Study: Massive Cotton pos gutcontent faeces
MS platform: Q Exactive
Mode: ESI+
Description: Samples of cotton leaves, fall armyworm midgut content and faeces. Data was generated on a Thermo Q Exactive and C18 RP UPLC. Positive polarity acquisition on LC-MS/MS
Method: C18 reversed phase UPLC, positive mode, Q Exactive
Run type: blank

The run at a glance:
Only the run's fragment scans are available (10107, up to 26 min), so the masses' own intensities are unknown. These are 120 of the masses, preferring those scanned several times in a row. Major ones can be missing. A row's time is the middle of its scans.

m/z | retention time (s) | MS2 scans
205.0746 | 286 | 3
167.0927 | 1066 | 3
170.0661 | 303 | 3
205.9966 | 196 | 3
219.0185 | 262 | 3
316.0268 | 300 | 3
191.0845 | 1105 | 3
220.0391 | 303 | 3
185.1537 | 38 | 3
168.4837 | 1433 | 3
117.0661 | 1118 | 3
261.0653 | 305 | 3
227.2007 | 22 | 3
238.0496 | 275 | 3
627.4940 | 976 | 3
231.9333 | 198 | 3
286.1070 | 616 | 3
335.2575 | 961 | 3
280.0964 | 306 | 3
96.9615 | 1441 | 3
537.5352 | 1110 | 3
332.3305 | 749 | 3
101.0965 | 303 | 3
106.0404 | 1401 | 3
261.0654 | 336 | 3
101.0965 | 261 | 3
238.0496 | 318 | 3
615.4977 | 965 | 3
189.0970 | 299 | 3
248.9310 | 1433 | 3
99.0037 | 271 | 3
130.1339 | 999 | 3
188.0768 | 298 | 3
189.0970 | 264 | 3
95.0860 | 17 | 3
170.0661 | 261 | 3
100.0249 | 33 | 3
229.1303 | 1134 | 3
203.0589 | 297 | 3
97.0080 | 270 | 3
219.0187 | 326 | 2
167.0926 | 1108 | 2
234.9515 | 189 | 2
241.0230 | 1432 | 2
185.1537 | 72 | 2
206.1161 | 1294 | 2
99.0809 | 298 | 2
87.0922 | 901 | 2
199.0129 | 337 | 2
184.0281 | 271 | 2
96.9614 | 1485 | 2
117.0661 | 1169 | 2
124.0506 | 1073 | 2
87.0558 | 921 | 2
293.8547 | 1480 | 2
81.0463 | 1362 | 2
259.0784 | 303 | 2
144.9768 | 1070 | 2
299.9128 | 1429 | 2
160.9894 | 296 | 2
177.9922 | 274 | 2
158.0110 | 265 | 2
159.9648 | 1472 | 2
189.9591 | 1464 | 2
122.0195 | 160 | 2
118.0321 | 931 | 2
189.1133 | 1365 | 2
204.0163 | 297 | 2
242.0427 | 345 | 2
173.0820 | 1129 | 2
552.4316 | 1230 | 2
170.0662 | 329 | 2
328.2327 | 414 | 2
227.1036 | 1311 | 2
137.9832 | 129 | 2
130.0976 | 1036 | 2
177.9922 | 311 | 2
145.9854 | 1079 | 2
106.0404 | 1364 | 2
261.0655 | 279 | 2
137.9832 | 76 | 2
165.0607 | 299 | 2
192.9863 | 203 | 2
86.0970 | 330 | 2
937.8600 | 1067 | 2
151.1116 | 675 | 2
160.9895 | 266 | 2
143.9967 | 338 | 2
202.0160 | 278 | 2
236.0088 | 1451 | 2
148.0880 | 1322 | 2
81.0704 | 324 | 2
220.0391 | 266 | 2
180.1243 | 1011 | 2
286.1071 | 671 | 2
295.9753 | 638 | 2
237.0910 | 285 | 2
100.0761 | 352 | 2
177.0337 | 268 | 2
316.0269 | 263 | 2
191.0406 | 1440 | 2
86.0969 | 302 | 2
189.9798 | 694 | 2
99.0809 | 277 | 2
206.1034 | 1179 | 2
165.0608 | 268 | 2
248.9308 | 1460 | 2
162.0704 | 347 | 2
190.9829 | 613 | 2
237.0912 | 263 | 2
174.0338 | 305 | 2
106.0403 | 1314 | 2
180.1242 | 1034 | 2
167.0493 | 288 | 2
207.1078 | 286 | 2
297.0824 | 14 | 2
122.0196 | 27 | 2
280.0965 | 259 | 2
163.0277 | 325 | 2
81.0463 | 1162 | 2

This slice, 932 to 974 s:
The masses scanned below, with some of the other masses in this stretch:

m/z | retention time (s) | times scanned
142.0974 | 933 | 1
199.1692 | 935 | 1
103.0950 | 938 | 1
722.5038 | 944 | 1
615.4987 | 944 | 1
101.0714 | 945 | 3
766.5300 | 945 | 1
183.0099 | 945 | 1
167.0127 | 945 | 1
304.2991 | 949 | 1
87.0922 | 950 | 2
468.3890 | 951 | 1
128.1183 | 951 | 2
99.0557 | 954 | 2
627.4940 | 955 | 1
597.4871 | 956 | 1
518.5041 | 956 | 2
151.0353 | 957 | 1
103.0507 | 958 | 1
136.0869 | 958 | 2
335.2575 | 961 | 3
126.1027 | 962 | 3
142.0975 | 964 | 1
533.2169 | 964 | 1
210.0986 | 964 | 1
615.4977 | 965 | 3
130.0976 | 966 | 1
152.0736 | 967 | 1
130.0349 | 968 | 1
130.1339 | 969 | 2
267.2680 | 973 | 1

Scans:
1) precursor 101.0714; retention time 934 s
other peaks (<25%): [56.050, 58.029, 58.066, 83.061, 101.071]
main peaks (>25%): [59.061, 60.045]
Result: The ion is C4H9N2O+. (p = 0.95).
Annotated peaks: 101.071: precursor; 83.061: C4H7N2+; 60.045: C2H6NO+; 59.061: C2H7N2+; 58.029: C2H4NO+; 56.050: C3H6N+

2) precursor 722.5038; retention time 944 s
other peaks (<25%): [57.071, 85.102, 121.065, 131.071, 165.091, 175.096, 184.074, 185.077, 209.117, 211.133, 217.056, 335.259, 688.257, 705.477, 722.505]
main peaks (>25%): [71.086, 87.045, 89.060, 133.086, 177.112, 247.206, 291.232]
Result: [M+NH4]+ of C37H68O12; a weak lead is CCCCCCCCCc1ccc(OCCOCCOCCOCCOCCOCCOCCOCCOCCOCCOCCO)cc1 or something close to it. (p = 0.52).
Ranked candidates for C37H68O12 [M+NH4]+: CCCCCCCCCc1ccc(OCCOCCOCCOCCOCCOCCOCCOCCOCCOCCOCCO)cc1: 37%; CCCCCCC(C)(C)c1ccc(OCCOCCOCCOCCOCCOCCOCCOCCOCCOCCOCCO)cc1: 11%; CCC(C)CCC(CC)c1ccc(OCCOCCOCCOCCOCCOCCOCCOCCOCCOCCOCCO)cc1: 6%; something else: 46%
Annotated peaks: 722.505: precursor; 335.259: C21H35O3+; 291.232: C19H31O2+; 247.206: C17H27O+; 217.056: C5H13O9+; 211.133: C12H19O3+; 209.117: C12H17O3+; 177.112: C8H17O4+; 175.096: C8H15O4+; 165.091: C10H13O2+; 133.086: C6H13O3+; 131.071: C6H11O3+; 121.065: C8H9O+; 89.060: C4H9O2+; 87.045: C4H7O2+; 85.102: C6H13+; 71.086: C5H11+; 57.071: C4H9+

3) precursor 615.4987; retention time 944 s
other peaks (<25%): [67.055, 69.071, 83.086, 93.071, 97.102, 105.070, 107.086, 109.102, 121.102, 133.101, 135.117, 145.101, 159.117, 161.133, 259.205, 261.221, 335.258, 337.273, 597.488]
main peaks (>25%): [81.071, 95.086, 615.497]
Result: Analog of DG 36:6; mass difference +2.0157, +H2. 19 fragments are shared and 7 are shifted. That gives C39H66O5 ([M+H]+). The link is tentative.
Annotated peaks: 615.497: precursor; 335.258: C21H35O3+; 161.133: C12H17+; 159.117: C12H15+; 145.101: C11H13+; 135.117: C10H15+; 133.101: C10H13+; 121.102: C9H13+; 109.102: C8H13+; 107.086: C8H11+; 105.070: C8H9+; 97.102: C7H13+; 95.086: C7H11+; 93.071: C7H9+; 83.086: C6H11+; 81.071: C6H9+; 69.071: C5H9+; 67.055: C5H7+

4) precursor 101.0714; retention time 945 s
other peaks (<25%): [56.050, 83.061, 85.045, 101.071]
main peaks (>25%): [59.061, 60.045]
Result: The ion is C4H9N2O+. (p = 0.95).
Annotated peaks: 101.071: precursor; 83.061: C4H7N2+; 60.045: C2H6NO+; 59.061: C2H7N2+; 56.050: C3H6N+

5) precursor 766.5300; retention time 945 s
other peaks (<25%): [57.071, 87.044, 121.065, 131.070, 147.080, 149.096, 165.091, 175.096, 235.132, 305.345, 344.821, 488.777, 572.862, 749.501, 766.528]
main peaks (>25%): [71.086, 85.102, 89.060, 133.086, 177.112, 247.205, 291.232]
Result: [M+NH4]+ of C39H72O13; a weak lead is CCCCCCCCCc1ccc(OCCOCCOCCOCCOCCOCCOCCOCCOCCOCCOCCOCCO)cc1 or something close to it. (p = 0.53). Class: Phenol ethers.
Ranked candidates for C39H72O13 [M+NH4]+: CCCCCCCCCc1ccc(OCCOCCOCCOCCOCCOCCOCCOCCOCCOCCOCCOCCO)cc1: 34%; CCCCCCC(C)(C)c1ccc(OCCOCCOCCOCCOCCOCCOCCOCCOCCOCCOCCOCCO)cc1: 10%; CCC(C)CCC(CC)c1ccc(OCCOCCOCCOCCOCCOCCOCCOCCOCCOCCOCCOCCO)cc1: 6%; CCCCC(CCCC)c1ccc(OCCOCCOCCOCCOCCOCCOCCOCCOCCOCCOCCOCCO)cc1: 3%; something else: 47%
Annotated peaks: 766.528: precursor; 177.112: C8H17O4+; 165.091: C10H13O2+; 149.096: C10H13O+; 147.080: C10H11O+; 133.086: C6H13O3+; 131.070: C6H11O3+; 121.065: C8H9O+; 89.060: C4H9O2+; 87.044: C4H7O2+; 85.102: C6H13+; 71.086: C5H11+; 57.071: C4H9+

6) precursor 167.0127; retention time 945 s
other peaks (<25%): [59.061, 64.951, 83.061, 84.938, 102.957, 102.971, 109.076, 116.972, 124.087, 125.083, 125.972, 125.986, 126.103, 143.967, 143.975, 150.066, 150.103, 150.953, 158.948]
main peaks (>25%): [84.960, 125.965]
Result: Likely inorganic or metal-containing ion. (p = 0.65)

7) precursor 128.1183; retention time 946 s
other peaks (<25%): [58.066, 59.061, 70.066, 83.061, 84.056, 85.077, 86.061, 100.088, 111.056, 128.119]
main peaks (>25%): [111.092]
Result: The ion is C6H14N3+. (p = 1.00).
Ranked candidates for C6H13N3 [M+H]+: 3-(3-aminopropylamino)propanenitrile, N#CCCNCCCN: 10%; (2-methyl-1,4,5,6-tetrahydropyrimidin-6-yl)methanamine, CC1=NCCC(CN)N1: 6%; something else: 84%
Annotated peaks: 128.119: precursor; 111.092: C6H11N2+; 100.088: C4H10N3+; 85.077: C4H9N2+; 84.056: C3H6N3+; 70.066: C4H8N+; 58.066: C3H8N+

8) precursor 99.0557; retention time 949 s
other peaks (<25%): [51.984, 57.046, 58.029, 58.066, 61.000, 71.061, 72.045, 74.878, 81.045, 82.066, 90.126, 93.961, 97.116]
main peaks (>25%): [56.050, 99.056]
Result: Ion C4H7N2O+, likely [M+H]+ of C4H6N2O; structure open. (p = 0.91).
Annotated peaks: 99.056: precursor; 81.045: C4H5N2+; 72.045: C3H6NO+; 71.061: C3H7N2+; 58.029: C2H4NO+; 57.046: C2H5N2+; 56.050: C3H6N+

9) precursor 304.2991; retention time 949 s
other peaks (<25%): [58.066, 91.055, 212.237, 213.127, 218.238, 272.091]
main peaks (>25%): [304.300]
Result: [M]+ of C21H38N: Benzododecinium, CCCCCCCCCCCC[N+](C)(C)Cc1ccccc1, or an isomer much like it. (p = 0.95).
Annotated peaks: 304.300: precursor; 212.237: C14H30N+; 91.055: C7H7+; 58.066: C3H8N+

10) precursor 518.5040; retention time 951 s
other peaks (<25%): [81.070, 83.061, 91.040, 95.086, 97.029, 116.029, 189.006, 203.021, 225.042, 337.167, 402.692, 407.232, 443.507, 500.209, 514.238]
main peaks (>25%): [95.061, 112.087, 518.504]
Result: Ion C33H64N3O+, likely [M+H]+ of C33H63N3O; structure open. (p = 0.98). Class: Fatty Acyls.
Ranked candidates for C33H63N3O [M+H]+: CCCCCCCCCCCCCCCCCCCCCCCCCCCC(=O)NCCc1c[nH]cn1: 34%; something else: 66%
Annotated peaks: 518.504: precursor; 112.087: C5H10N3+; 95.086: C7H11+; 95.061: C5H7N2+; 83.061: C4H7N2+; 81.070: C6H9+

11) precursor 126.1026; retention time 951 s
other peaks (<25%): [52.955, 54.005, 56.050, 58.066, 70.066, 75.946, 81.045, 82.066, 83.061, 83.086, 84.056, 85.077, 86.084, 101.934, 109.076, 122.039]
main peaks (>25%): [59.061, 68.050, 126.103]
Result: The ion is C6H12N3+. (p = 1.00).
Annotated peaks: 126.103: precursor; 109.076: C6H9N2+; 85.077: C4H9N2+; 84.056: C3H6N3+; 83.061: C4H7N2+; 82.066: C5H8N+; 81.045: C4H5N2+; 70.066: C4H8N+; 68.050: C4H6N+; 59.061: C2H7N2+; 58.066: C3H8N+; 56.050: C3H6N+

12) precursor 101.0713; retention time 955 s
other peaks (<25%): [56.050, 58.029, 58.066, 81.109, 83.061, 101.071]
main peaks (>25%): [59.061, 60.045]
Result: The ion is C4H9N2O+. (p = 0.95).
Annotated peaks: 101.071: precursor; 83.061: C4H7N2+; 60.045: C2H6NO+; 59.061: C2H7N2+; 58.029: C2H4NO+; 56.050: C3H6N+

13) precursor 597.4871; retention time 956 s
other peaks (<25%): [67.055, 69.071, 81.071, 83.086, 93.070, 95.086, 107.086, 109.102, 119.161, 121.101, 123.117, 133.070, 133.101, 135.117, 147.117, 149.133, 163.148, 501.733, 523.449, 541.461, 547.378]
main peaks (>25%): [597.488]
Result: Best ion formula, uncertain: C39H65O4+. Another ion of the same compound would help confirm this. (p = 0.84).
Annotated peaks: 597.488: precursor; 163.148: C12H19+; 149.133: C11H17+; 147.117: C11H15+; 135.117: C10H15+; 133.101: C10H13+; 123.117: C9H15+; 121.101: C9H13+; 109.102: C8H13+; 107.086: C8H11+; 95.086: C7H11+; 93.070: C7H9+; 83.086: C6H11+; 81.071: C6H9+; 69.071: C5H9+; 67.055: C5H7+

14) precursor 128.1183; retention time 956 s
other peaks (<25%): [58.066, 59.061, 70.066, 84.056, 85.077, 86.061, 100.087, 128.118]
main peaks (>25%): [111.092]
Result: The ion is C6H14N3+. (p = 1.00).
Ranked candidates for C6H13N3 [M+H]+: 3-(3-aminopropylamino)propanenitrile, N#CCCNCCCN: 10%; (2-methyl-1,4,5,6-tetrahydropyrimidin-6-yl)methanamine, CC1=NCCC(CN)N1: 6%; something else: 84%
Annotated peaks: 128.118: precursor; 111.092: C6H11N2+; 100.087: C4H10N3+; 85.077: C4H9N2+; 84.056: C3H6N3+; 70.066: C4H8N+; 58.066: C3H8N+

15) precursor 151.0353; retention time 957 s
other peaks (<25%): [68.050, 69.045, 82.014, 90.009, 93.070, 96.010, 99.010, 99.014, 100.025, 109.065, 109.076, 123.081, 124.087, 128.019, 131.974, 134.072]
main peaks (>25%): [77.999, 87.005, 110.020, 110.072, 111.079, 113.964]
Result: No confident formula. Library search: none.

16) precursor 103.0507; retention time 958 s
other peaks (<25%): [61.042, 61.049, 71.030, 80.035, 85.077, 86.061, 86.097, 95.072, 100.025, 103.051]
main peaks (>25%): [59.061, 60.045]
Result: Ion C3H7N2O2+, likely [M+H]+ of C3H6N2O2; structure open. (p = 0.83).
Ranked candidates for C3H6N2O2 [M+H]+: Cycloserine, NC1CONC1=O: 34%; 3-Amino-2-oxazolidone, NN1CCOC1=O: 5%; something else: 61%
Annotated peaks: 103.051: precursor; 60.045: C2H6NO+; 59.061: C2H7N2+

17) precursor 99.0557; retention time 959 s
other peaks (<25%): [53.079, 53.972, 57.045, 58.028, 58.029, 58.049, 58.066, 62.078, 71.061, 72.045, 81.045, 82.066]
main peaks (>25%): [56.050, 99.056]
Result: The ion is C4H7N2O+. (p = 1.00).
Annotated peaks: 99.056: precursor; 81.045: C4H5N2+; 72.045: C3H6NO+; 71.061: C3H7N2+; 58.029: C2H4NO+; 57.045: C2H5N2+; 56.050: C3H6N+

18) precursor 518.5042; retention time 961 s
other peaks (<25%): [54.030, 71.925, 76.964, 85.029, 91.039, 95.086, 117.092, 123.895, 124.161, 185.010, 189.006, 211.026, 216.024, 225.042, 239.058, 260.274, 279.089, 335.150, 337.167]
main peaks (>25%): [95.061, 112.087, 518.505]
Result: [M+H]+ of C33H63N3O; a weak lead is CCCCCCCCCCCCCCCCCCCCCCCCCCCC(=O)NCCc1c[nH]cn1 or something close to it. (p = 0.56). Class: Fatty Acyls. A better scan would help confirm this.
Annotated peaks: 518.505: precursor; 112.087: C5H10N3+; 95.086: C7H11+; 95.061: C5H7N2+

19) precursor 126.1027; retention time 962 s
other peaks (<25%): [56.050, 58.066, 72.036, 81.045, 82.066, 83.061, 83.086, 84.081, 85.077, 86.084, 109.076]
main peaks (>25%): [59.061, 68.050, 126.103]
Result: The ion is C6H12N3+. (p = 1.00).
Annotated peaks: 126.103: precursor; 109.076: C6H9N2+; 85.077: C4H9N2+; 84.081: C5H10N+; 83.061: C4H7N2+; 82.066: C5H8N+; 81.045: C4H5N2+; 68.050: C4H6N+; 59.061: C2H7N2+; 58.066: C3H8N+; 56.050: C3H6N+

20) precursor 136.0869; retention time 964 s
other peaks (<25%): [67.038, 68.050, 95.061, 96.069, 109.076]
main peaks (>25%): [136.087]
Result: The ion is C7H10N3+. (p = 1.00).
Annotated peaks: 136.087: precursor; 109.076: C6H9N2+; 95.061: C5H7N2+; 68.050: C4H6N+

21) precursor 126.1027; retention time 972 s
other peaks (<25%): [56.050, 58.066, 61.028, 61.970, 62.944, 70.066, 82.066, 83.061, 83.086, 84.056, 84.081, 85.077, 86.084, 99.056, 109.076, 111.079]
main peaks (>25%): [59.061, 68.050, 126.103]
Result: The ion is C6H12N3+. (p = 1.00).
Annotated peaks: 126.103: precursor; 109.076: C6H9N2+; 85.077: C4H9N2+; 84.081: C5H10N+; 84.056: C3H6N3+; 83.061: C4H7N2+; 82.066: C5H8N+; 70.066: C4H8N+; 68.050: C4H6N+; 59.061: C2H7N2+; 58.066: C3H8N+; 56.050: C3H6N+

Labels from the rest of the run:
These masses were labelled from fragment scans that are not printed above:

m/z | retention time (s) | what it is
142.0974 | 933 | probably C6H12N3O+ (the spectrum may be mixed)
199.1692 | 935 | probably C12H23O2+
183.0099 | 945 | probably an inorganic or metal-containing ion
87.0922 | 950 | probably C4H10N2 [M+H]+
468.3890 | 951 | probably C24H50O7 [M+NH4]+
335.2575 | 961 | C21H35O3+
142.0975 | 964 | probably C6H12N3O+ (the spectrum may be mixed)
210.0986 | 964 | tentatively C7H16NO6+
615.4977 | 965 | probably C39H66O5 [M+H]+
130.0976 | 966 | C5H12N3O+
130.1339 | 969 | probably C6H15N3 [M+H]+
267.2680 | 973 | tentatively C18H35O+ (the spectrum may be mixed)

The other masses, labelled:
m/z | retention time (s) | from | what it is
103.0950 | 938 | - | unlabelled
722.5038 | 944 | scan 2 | tentatively CCCCCCCCCc1ccc(OCCOCCOCCOCCOCCOCCOCCOCCOCCOCCOCCO)cc1 or an isomer, C37H68O12 [M+NH4]+, usually a lab contaminant
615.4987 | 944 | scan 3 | probably C39H66O5 [M+H]+
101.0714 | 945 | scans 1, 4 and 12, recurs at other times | C4H9N2O+ (perhaps background, or a peak's tail)
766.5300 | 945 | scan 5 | tentatively CCCCCCCCCc1ccc(OCCOCCOCCOCCOCCOCCOCCOCCOCCOCCOCCOCCO)cc1 or an isomer, C39H72O13 [M+NH4]+, usually a lab contaminant
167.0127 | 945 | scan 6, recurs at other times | probably an inorganic or metal-containing ion (perhaps background, or a peak's tail)
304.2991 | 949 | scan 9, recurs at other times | Benzododecinium or an isomer, C21H38N [M]+, usually a lab contaminant (perhaps background, or a peak's tail)
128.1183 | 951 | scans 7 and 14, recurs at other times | C6H14N3+ (perhaps background, or a peak's tail)
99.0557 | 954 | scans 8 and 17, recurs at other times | probably C4H6N2O [M+H]+ (perhaps background, or a peak's tail)
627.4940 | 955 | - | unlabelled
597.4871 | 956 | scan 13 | tentatively C39H65O4+
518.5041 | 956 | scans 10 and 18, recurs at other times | tentatively CCCCCCCCCCCCCCCCCCCCCCCCCCCC(=O)NCCc1c[nH]cn1 or an isomer, C33H63N3O [M+H]+ (perhaps background, or a peak's tail)
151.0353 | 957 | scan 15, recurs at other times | unlabelled (perhaps background, or a peak's tail)
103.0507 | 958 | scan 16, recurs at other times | probably C3H6N2O2 [M+H]+ (perhaps background, or a peak's tail)
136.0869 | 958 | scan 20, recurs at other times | C7H10N3+ (perhaps background, or a peak's tail)
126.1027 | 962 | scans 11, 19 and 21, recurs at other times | C6H12N3+ (perhaps background, or a peak's tail)
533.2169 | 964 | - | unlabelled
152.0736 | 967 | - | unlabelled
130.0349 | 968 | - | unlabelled